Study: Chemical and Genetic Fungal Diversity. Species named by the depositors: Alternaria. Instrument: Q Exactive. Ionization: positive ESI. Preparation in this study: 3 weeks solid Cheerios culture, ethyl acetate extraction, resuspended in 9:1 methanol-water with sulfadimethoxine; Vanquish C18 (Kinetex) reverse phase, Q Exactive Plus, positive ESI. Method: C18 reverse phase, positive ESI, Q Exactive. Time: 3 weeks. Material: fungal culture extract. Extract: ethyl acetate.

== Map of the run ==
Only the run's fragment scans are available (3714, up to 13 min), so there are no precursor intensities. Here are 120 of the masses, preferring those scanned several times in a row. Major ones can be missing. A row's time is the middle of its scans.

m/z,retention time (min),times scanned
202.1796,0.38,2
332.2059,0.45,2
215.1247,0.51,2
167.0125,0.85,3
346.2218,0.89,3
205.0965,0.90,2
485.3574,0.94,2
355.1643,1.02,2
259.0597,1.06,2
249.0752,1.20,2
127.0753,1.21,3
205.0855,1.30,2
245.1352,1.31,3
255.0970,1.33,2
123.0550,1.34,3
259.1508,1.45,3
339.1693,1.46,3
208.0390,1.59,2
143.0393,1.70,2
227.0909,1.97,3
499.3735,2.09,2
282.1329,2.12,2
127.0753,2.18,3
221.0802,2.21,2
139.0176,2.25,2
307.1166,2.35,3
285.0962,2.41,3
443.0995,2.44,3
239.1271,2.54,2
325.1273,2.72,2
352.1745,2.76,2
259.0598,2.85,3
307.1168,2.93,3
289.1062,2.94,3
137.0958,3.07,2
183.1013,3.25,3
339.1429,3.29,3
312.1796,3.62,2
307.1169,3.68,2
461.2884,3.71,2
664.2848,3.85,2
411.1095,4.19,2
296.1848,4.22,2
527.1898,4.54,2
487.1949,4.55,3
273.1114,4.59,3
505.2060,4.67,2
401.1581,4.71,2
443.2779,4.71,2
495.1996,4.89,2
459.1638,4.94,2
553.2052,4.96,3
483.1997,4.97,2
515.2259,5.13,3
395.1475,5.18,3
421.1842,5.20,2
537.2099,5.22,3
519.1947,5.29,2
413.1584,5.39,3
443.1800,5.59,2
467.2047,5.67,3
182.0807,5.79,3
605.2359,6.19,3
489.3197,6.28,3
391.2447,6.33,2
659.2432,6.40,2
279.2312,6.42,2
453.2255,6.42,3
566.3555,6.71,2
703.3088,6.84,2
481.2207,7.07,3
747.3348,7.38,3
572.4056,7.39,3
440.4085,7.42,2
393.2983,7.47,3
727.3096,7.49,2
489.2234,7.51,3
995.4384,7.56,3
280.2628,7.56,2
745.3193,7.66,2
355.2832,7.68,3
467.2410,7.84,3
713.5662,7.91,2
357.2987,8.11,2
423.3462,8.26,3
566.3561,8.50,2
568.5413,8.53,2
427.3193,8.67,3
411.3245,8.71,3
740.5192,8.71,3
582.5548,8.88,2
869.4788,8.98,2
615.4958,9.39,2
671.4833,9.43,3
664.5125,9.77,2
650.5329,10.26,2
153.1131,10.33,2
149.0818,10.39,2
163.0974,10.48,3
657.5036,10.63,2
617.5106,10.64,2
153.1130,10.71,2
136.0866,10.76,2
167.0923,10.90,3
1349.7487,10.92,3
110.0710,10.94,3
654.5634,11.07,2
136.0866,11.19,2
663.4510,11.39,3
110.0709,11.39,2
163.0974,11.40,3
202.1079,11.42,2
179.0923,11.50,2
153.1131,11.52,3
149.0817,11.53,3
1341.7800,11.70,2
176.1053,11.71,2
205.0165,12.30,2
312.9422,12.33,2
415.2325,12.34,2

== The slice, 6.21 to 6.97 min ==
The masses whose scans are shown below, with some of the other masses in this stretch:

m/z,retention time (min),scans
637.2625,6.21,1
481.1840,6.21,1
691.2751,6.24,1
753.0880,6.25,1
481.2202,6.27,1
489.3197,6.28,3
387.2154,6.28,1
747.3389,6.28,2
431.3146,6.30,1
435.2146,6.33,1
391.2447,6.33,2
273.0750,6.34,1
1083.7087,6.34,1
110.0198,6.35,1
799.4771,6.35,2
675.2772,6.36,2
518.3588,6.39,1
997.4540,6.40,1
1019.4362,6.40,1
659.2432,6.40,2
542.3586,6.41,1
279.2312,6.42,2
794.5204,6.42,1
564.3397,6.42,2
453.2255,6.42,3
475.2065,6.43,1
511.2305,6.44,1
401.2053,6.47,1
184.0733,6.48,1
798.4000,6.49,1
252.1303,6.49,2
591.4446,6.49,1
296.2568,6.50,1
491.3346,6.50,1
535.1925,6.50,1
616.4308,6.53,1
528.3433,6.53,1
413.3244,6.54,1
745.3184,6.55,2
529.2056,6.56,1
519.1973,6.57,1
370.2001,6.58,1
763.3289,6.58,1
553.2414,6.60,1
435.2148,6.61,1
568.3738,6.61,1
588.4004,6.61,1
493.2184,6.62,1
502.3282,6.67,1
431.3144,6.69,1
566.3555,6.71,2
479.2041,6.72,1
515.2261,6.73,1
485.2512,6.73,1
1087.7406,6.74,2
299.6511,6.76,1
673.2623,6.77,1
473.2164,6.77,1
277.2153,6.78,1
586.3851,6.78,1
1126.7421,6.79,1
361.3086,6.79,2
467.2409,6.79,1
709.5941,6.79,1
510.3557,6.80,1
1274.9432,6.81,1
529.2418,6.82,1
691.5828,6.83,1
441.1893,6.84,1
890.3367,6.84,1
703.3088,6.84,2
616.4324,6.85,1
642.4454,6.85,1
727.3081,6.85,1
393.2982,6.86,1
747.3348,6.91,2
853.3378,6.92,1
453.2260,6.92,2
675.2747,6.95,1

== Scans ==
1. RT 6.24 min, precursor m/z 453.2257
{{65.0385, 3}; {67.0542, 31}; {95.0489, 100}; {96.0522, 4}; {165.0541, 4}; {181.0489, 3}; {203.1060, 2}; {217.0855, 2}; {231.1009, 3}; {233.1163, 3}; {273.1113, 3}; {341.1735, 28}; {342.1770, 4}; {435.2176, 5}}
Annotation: Ion formula C27H33O6+; adduct and structure open.
Peaks:
  67.0542: C5H7+
  95.0489: C6H7O+
  165.0541: C9H9O3+
  341.1735: C21H25O4+

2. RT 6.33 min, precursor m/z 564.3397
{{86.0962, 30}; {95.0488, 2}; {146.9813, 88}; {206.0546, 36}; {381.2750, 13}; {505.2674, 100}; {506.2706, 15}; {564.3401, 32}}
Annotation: Best ion formula, uncertain: C29H52NNaO6P+. Another ion of the same compound would help confirm this.
Peaks:
  86.0962: C5H12N+
  146.9813: C2H5NaO4P+
  206.0546: C5H14NNaO4P+
  505.2674: C26H43NaO6P+ loss of C3H9N
  564.3401: precursor

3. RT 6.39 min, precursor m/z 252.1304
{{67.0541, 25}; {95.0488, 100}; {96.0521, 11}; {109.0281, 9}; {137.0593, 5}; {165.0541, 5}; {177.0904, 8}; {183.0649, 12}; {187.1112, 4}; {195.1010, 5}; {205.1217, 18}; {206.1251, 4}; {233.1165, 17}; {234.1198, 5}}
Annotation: Low-mass fragments fit 95.0488 C6H7O+, 67.0541 C5H7+. No formula scored well. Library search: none.

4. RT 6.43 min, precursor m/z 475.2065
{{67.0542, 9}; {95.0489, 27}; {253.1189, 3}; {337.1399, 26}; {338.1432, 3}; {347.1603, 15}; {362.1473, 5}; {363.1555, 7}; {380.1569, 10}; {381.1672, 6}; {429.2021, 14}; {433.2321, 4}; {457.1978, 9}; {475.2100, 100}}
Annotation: C27H32NaO6+; most likely C27H32O6 as [M+Na]+. No structure assigned.
Peaks:
  67.0542: C5H7+
  95.0489: C6H7O+
  253.1189: C15H18NaO2+
  337.1399: C19H22NaO4+
  347.1603: C21H24NaO3+
  362.1473: C21H23NaO4+•
  363.1555: C21H24NaO4+
  380.1569: C21H25NaO5+•
  429.2021: C26H30NaO4+ loss of CH2O2
  457.1978: C27H30NaO5+ loss of H2O
  475.2100: precursor

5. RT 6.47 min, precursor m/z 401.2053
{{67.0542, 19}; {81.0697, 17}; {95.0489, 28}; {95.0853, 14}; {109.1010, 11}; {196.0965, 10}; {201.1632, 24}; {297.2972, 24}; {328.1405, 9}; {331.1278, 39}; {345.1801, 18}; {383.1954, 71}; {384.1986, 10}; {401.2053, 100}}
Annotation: Best ion formula, uncertain: C22H29N2O5+.
Peaks:
  67.0542: C5H7+
  81.0697: C6H9+
  95.0489: C6H7O+
  95.0853: C7H11+
  109.1010: C8H13+
  196.0965: C10H14NO3+
  201.1632: C15H21+
  328.1405: C18H20N2O4+•
  331.1278: C17H19N2O5+ loss of C5H10
  345.1801: C19H25N2O4+ loss of C3H4O
  383.1954: C22H27N2O4+ loss of H2O
  401.2053: precursor

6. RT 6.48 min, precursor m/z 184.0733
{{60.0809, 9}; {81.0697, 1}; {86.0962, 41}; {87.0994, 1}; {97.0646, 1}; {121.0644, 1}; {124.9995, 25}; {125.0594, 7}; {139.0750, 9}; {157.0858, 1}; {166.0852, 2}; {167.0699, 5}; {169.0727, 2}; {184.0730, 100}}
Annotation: Ion formula C5H15NO4P+; adduct and structure open. Likely class: Organonitrogen compounds.
Peaks:
  60.0809: C3H10N+
  86.0962: C5H12N+ loss of H3PO4
  124.9995: C2H6O4P+ loss of C3H9N
  184.0730: precursor

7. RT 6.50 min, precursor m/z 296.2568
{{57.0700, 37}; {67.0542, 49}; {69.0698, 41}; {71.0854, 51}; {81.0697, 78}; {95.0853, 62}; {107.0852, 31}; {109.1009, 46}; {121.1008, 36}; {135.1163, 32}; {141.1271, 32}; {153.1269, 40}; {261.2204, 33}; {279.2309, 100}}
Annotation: Tentatively the lipid FA 18:3 (C18H30O2, [M+NH4]+).
Peaks:
  57.0700: C4H9+
  67.0542: C5H7+
  69.0698: C5H9+
  71.0854: C5H11+
  81.0697: C6H9+
  95.0853: C7H11+
  107.0852: C8H11+
  109.1009: C8H13+
  121.1008: C9H13+
  135.1163: C10H15+
  141.1271: C9H17O+
  153.1269: C10H17O+
  261.2204: C18H29O+ loss of H2O + NH3
  279.2309: C18H31O2+ loss of NH3

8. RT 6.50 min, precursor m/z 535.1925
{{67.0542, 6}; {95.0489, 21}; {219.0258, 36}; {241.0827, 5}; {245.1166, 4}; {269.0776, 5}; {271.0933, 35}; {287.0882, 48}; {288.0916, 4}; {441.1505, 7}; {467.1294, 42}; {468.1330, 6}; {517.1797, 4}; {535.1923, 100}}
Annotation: C28H32NaO9+; most likely C28H32O9 as [M+Na]+. No structure assigned.
Peaks:
  67.0542: C5H7+
  95.0489: C6H7O+
  219.0258: C9H8NaO5+
  241.0827: C13H14NaO3+
  245.1166: C15H17O3+
  269.0776: C14H14NaO4+
  271.0933: C14H16NaO4+
  287.0882: C14H16NaO5+
  441.1505: C22H26NaO8+ loss of C6H6O
  467.1294: C23H24NaO9+ loss of C5H8
  535.1923: precursor
Candidates for C28H32O9 [M+Na]+, with the chance of each:
  Bisvertinolone, CC=CC=CC(O)=C1C(=O)C(C)(O)C2(O)OC3(C)C(=O)C(C)=C(O)C(=C(O)C=CC=CC)C3C2(C)C1=O: 0.20
  other: 0.80

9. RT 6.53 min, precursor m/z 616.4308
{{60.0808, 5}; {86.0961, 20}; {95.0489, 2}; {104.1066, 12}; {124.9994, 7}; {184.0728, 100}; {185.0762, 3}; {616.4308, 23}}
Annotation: Tentatively the lipid LPC 25:3 or its isomer PC O-25:3 (C33H62NO7P, [M+H]+).
Peaks:
  60.0808: C3H10N+
  86.0961: C5H12N+
  104.1066: C5H14NO+
  124.9994: C2H6O4P+
  184.0728: C5H15NO4P+
  616.4308: precursor

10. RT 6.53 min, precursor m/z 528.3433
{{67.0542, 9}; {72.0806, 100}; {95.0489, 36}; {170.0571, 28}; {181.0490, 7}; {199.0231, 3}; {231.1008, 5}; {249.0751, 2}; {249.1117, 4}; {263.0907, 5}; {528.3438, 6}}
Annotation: Ion formula C28H51NO6P+; adduct and structure open.
Peaks:
  67.0542: C5H7+
  72.0806: C4H10N+
  95.0489: C6H7O+
  170.0571: C4H13NO4P+
  231.1008: C14H15O3+
  528.3438: precursor

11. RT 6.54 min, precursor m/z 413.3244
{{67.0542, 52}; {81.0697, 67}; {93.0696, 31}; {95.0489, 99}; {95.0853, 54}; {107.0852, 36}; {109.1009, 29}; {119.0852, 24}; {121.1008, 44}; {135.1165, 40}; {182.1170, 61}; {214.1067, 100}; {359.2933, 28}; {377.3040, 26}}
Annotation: Ion formula C24H45O5+; adduct and structure open.
Peaks:
  67.0542: C5H7+
  81.0697: C6H9+
  93.0696: C7H9+
  95.0489: C6H7O+
  95.0853: C7H11+
  107.0852: C8H11+
  109.1009: C8H13+
  119.0852: C9H11+
  121.1008: C9H13+
  135.1165: C10H15+
  359.2933: C24H39O2+ loss of 3 H2O
  377.3040: C24H41O3+ loss of 2 H2O

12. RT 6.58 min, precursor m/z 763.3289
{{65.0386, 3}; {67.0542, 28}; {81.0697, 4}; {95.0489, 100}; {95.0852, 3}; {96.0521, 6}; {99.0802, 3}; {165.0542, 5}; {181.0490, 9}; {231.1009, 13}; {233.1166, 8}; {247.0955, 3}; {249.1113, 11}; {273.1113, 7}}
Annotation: Best ion formula, uncertain: C42H51O13+. Another ion of the same compound would help confirm this.
Peaks:
  67.0542: C5H7+
  95.0489: C6H7O+
  165.0542: C9H9O3+
  181.0490: C9H9O4+
  231.1009: C14H15O3+
  233.1166: C14H17O3+
  249.1113: C14H17O4+
  273.1113: C16H17O4+

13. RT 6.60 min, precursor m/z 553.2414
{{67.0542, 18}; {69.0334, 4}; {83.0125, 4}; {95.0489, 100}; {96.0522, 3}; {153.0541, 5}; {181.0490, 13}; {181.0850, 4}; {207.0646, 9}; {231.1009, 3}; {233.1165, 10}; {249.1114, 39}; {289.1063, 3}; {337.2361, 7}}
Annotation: Ion formula C31H37O9+; adduct and structure open.
Peaks:
  67.0542: C5H7+
  83.0125: C4H3O2+
  95.0489: C6H7O+
  153.0541: C8H9O3+
  181.0490: C9H9O4+
  181.0850: C10H13O3+
  207.0646: C11H11O4+
  233.1165: C14H17O3+
  249.1114: C14H17O4+

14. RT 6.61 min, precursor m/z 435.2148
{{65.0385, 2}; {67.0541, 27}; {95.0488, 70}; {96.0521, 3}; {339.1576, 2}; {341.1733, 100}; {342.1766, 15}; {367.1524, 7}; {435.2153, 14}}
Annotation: Ion formula C27H31O5+; adduct and structure open. Another ion of the same compound would help confirm this.
Peaks:
  67.0541: C5H7+
  95.0488: C6H7O+
  341.1733: C21H25O4+ loss of C6H6O
  367.1524: C22H23O5+ loss of C5H8
  435.2153: precursor

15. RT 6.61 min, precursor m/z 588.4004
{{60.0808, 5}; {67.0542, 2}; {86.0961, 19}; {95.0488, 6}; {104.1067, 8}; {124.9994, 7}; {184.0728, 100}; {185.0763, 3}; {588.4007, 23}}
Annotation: Level 3: LPC 23:3 | C31H58NO7P | [M+H]+.
Peaks:
  60.0808: C3H10N+
  86.0961: C5H12N+
  95.0488: C6H7O+
  104.1067: C5H14NO+
  124.9994: C2H6O4P+
  184.0728: C5H15NO4P+
  588.4007: precursor

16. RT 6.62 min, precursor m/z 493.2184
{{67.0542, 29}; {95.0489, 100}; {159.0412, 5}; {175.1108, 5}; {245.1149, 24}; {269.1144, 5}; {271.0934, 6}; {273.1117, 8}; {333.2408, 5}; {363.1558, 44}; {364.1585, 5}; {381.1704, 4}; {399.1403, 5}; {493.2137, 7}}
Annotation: Low-mass fragments fit 95.0489 C6H7O+, 67.0542 C5H7+. Candidate ion formulas, none certain: C27H34NaO7+ 0.32. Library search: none.

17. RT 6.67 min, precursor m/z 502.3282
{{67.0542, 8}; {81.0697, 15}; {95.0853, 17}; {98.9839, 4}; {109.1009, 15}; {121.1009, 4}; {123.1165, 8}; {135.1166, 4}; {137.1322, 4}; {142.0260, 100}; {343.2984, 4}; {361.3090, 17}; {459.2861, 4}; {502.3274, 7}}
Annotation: C26H49NO6P+; most likely C26H48NO6P as [M+H]+. No structure assigned.
Peaks:
  67.0542: C5H7+
  81.0697: C6H9+
  95.0853: C7H11+
  109.1009: C8H13+
  123.1165: C9H15+
  135.1166: C10H15+
  142.0260: C2H9NO4P+
  343.2984: C24H39O+
  361.3090: C24H41O2+
  502.3274: precursor
Candidates for C26H48NO6P [M+H]+, with the chance of each:
  CC1CCCCCCCCCCCCCCCC=CC(OP(=O)(O)OCCN)CC=CC(=O)O1 (in silico): 0.10
  CC1CC=CCCC=CCCCCCCCCCCCCC(OP(=O)(O)OCCN)CC(=O)O1: 0.06
  other: 0.84

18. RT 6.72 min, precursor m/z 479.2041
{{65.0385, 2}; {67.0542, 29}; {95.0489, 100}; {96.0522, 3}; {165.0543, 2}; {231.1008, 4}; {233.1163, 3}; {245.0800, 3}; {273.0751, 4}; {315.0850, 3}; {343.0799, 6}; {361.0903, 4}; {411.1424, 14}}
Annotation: Ion formula C28H31O7+; adduct and structure open. Likely class: Organooxygen compounds.
Peaks:
  67.0542: C5H7+
  95.0489: C6H7O+
  273.0751: C15H13O5+
  343.0799: C18H15O7+
  411.1424: C23H23O7+ loss of C5H8

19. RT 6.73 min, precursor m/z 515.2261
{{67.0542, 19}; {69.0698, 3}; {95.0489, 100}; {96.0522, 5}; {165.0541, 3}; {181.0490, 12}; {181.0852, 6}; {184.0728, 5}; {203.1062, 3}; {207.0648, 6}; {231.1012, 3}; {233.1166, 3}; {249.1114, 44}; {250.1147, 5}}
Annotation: Ion formula C28H35O9+; adduct and structure open.
Peaks:
  67.0542: C5H7+
  95.0489: C6H7O+
  181.0490: C9H9O4+
  181.0852: C10H13O3+
  207.0648: C11H11O4+
  249.1114: C14H17O4+

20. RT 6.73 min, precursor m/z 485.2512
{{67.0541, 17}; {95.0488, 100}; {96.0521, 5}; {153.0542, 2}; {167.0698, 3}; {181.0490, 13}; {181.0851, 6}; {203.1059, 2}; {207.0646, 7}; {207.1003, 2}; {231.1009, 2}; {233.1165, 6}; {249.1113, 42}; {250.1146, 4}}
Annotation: Ion formula C28H37O7+; adduct and structure open.
Peaks:
  67.0541: C5H7+
  95.0488: C6H7O+
  181.0490: C9H9O4+
  181.0851: C10H13O3+
  207.0646: C11H11O4+
  233.1165: C14H17O3+
  249.1113: C14H17O4+

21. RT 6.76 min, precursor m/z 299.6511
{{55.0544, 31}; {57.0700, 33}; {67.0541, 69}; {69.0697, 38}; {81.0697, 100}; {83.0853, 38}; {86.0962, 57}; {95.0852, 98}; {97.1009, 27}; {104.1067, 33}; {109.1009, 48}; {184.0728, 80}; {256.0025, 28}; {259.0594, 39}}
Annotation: Low-mass fragments fit 97.1009 C7H13+, 95.0852 C7H11+, 86.0962 C5H12N+, 83.0853 C6H11+, 81.0697 C6H9+, 69.0697 C5H9+, 67.0541 C5H7+, 57.0700 C4H9+, 55.0544 C4H7+. No formula scored well. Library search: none.

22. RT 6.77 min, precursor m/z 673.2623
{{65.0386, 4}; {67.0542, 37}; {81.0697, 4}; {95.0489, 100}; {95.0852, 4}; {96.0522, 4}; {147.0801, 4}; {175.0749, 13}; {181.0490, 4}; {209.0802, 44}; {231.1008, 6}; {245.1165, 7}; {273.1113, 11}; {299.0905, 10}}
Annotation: Candidate ion formulas, none certain: C38H41O11+ 0.54. The first would be C38H40O11 as [M+H]+. Assuming C38H41O11+: fragment formulas: 299.0905 C17H15O5+, 273.1113 C16H17O4+, 245.1165 C15H17O3+, 231.1008 C14H15O3+, 209.0802 C11H13O4+, 181.0490 C9H9O4+, 175.0749 C11H11O2+, 95.0489 C6H7O+, 67.0542 C5H7+. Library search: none.

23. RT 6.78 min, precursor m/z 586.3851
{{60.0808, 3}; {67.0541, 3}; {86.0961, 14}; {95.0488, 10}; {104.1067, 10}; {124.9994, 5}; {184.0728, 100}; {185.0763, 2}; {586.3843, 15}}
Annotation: Lipid: LPC 23:4 (C31H56NO7P, [M+H]+). The chain is known only by its carbons and double bonds.
Peaks:
  86.0961: C5H12N+
  95.0488: C6H7O+
  104.1067: C5H14NO+
  124.9994: C2H6O4P+
  184.0728: C5H15NO4P+
  586.3843: precursor

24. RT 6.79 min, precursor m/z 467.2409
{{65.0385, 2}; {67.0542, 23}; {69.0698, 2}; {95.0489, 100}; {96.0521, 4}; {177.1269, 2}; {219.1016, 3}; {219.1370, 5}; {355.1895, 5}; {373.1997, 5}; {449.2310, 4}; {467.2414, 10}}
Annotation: Ion formula C28H35O6+; adduct and structure open.
Peaks:
  67.0542: C5H7+
  95.0489: C6H7O+
  219.1370: C14H19O2+
  355.1895: C22H27O4+
  373.1997: C22H29O5+ loss of C6H6O
  467.2414: precursor

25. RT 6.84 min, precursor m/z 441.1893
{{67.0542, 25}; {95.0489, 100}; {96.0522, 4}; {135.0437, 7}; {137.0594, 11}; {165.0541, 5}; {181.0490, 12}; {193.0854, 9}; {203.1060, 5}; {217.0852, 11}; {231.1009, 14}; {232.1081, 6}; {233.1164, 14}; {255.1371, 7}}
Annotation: C25H29O7+; most likely C25H28O7 as [M+H]+. No structure assigned.
Peaks:
  67.0542: C5H7+
  95.0489: C6H7O+
  135.0437: C8H7O2+
  137.0594: C8H9O2+
  165.0541: C9H9O3+
  181.0490: C9H9O4+
  193.0854: C11H13O3+
  203.1060: C13H15O2+
  217.0852: C13H13O3+
  231.1009: C14H15O3+
  233.1164: C14H17O3+
  255.1371: C17H19O2+

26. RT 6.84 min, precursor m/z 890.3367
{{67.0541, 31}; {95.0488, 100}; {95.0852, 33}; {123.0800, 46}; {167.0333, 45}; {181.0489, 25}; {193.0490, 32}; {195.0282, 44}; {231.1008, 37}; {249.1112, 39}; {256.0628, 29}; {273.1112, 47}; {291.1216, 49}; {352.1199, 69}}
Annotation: Low-mass fragments fit 123.0800 C8H11O+, 95.0852 C7H11+, 95.0488 C6H7O+, 67.0541 C5H7+. No formula scored well. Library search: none.

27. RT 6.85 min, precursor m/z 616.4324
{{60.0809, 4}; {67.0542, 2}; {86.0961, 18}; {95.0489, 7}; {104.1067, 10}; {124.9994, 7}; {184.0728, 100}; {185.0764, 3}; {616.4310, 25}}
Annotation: Tentatively the lipid LPC 25:3 or its isomer PC O-25:3 (C33H62NO7P, [M+H]+).
Peaks:
  86.0961: C5H12N+
  95.0489: C6H7O+
  104.1067: C5H14NO+
  124.9994: C2H6O4P+
  184.0728: C5H15NO4P+
  616.4310: precursor

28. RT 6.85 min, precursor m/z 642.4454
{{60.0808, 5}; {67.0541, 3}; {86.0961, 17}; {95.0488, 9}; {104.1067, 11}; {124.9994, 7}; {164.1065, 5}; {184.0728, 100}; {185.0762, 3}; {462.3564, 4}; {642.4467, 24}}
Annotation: Low-mass fragments fit 104.1067 C5H14NO+, 95.0488 C6H7O+, 86.0961 C5H12N+. Candidate ion formulas, none certain: C37H60N3O6+ 0.38. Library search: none.

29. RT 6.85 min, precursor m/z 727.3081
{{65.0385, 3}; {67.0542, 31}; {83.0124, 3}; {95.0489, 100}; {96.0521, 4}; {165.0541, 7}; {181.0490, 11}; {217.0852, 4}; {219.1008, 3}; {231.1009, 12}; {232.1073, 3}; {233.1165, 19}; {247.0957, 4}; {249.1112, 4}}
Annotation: Best ion formula, uncertain: C42H47O11+.
Peaks:
  67.0542: C5H7+
  95.0489: C6H7O+
  165.0541: C9H9O3+
  181.0490: C9H9O4+
  217.0852: C13H13O3+
  231.1009: C14H15O3+
  233.1165: C14H17O3+
  247.0957: C14H15O4+
  249.1112: C14H17O4+

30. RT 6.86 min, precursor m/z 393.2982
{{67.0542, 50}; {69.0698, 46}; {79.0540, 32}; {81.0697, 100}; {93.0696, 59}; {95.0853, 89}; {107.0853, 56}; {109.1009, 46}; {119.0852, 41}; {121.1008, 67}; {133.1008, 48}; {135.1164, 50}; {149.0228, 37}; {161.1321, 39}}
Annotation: Ion formula C24H41O4+; adduct and structure open.
Peaks:
  67.0542: C5H7+
  69.0698: C5H9+
  79.0540: C6H7+
  81.0697: C6H9+
  93.0696: C7H9+
  95.0853: C7H11+
  107.0853: C8H11+
  109.1009: C8H13+
  119.0852: C9H11+
  121.1008: C9H13+
  133.1008: C10H13+
  135.1164: C10H15+
  149.0228: C8H5O3+
  161.1321: C12H17+

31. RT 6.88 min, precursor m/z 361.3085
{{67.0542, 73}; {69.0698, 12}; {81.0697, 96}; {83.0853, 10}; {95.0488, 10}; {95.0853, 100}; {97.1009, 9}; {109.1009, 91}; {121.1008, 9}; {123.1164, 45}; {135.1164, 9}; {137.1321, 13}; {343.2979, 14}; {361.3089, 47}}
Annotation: Tentatively the lipid FA 24:4 (C24H40O2, [M+H]+).
Peaks:
  67.0542: C5H7+
  69.0698: C5H9+
  81.0697: C6H9+
  83.0853: C6H11+
  95.0488: C6H7O+
  95.0853: C7H11+
  97.1009: C7H13+
  109.1009: C8H13+
  121.1008: C9H13+
  123.1164: C9H15+
  135.1164: C10H15+
  137.1321: C10H17+
  343.2979: C24H39O+ loss of H2O
  361.3089: precursor

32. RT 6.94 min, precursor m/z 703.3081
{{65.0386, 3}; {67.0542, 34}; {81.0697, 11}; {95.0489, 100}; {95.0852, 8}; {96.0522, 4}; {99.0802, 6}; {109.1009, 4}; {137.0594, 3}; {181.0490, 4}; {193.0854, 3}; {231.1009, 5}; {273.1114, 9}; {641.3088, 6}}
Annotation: Best ion formula, uncertain: C40H47O11+. Another ion of the same compound would help confirm this.
Peaks:
  67.0542: C5H7+
  81.0697: C6H9+
  95.0489: C6H7O+
  95.0852: C7H11+
  99.0802: C6H11O+
  109.1009: C8H13+
  181.0490: C9H9O4+
  231.1009: C14H15O3+
  273.1114: C16H17O4+
  641.3088: C39H45O8+ loss of CH2O3

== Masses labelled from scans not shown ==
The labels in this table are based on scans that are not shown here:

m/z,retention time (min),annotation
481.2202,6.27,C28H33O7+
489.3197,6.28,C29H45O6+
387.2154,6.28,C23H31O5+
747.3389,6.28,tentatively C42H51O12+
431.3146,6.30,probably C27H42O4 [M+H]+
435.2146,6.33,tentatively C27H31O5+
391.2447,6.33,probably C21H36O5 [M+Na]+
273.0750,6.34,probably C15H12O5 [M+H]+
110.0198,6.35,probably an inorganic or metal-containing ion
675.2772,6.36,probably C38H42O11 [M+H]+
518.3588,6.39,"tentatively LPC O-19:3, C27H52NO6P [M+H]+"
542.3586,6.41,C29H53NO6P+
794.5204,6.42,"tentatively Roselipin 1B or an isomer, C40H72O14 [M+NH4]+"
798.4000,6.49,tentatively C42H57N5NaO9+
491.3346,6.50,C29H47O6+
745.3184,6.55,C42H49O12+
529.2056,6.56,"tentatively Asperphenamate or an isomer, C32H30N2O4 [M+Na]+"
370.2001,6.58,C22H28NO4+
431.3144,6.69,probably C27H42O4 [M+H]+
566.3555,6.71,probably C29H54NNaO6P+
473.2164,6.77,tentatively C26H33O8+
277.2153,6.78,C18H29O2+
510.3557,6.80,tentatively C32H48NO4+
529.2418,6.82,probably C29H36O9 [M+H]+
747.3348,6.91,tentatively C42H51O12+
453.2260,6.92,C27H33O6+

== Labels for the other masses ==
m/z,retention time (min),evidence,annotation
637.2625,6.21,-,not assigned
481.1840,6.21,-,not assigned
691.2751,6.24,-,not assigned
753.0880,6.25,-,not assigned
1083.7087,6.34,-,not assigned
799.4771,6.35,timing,probably [M+Na]+ of the molecule that gives 794.5204 (tentatively Roselipin 1B or an isomer)
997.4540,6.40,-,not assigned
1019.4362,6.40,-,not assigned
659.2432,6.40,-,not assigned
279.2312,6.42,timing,probably [M+H]+ of the molecule that gives 296.2568 (tentatively FA 18:3)
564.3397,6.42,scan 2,tentatively C29H52NNaO6P+
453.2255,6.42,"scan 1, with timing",probably [M+H]+ of the molecule that gives 475.2065 (C27H32O6)
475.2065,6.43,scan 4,probably C27H32O6 [M+Na]+
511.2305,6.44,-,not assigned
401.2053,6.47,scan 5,tentatively C22H29N2O5+
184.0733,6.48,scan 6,C5H15NO4P+
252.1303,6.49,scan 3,not assigned
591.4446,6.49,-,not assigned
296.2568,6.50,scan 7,"tentatively FA 18:3, C18H30O2 [M+NH4]+"
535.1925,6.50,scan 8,probably C28H32O9 [M+Na]+
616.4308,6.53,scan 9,"tentatively LPC 25:3 or its isomer PC O-25:3, C33H62NO7P [M+H]+"
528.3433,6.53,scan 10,C28H51NO6P+
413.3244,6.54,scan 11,C24H45O5+
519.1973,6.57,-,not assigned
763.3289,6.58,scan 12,tentatively C42H51O13+
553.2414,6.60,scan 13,C31H37O9+
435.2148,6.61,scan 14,probably C27H31O5+
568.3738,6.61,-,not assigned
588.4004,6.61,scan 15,"LPC 23:3, C31H58NO7P [M+H]+"
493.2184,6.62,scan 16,not assigned
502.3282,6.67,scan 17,probably C26H48NO6P [M+H]+
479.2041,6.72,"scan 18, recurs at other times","C28H31O7+ (perhaps background, or a peak's tail)"
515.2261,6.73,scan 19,C28H35O9+
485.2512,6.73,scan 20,C28H37O7+
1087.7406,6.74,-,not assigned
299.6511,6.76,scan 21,not assigned
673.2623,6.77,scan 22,not assigned
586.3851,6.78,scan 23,"LPC 23:4, C31H56NO7P [M+H]+"
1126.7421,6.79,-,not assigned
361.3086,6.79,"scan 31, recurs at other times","tentatively FA 24:4, C24H40O2 [M+H]+ (perhaps background, or a peak's tail)"
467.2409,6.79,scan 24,C28H35O6+
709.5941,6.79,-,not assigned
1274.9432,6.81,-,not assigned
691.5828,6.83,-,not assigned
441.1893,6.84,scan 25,probably C25H28O7 [M+H]+
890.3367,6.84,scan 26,not assigned
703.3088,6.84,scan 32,tentatively C40H47O11+
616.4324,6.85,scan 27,"tentatively LPC 25:3 or its isomer PC O-25:3, C33H62NO7P [M+H]+"
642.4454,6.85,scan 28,not assigned
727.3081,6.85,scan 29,tentatively C42H47O11+
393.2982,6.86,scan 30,C24H41O4+
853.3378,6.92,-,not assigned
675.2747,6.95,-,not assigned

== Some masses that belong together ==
- At 6.42 min, 2 masses probably come from one molecule, tentatively Roselipin 1B or an isomer (C40H72O14): 794.5204 [M+NH4]+ and 799.4771 [M+Na]+.
- At 6.43 min, 2 masses probably come from one molecule, C27H32O6: 475.2065 [M+Na]+ and 453.2255 [M+H]+.
- At 6.50 min, 2 masses probably come from one molecule, tentatively FA 18:3 (C18H30O2): 296.2568 [M+NH4]+ and 279.2312 [M+H]+.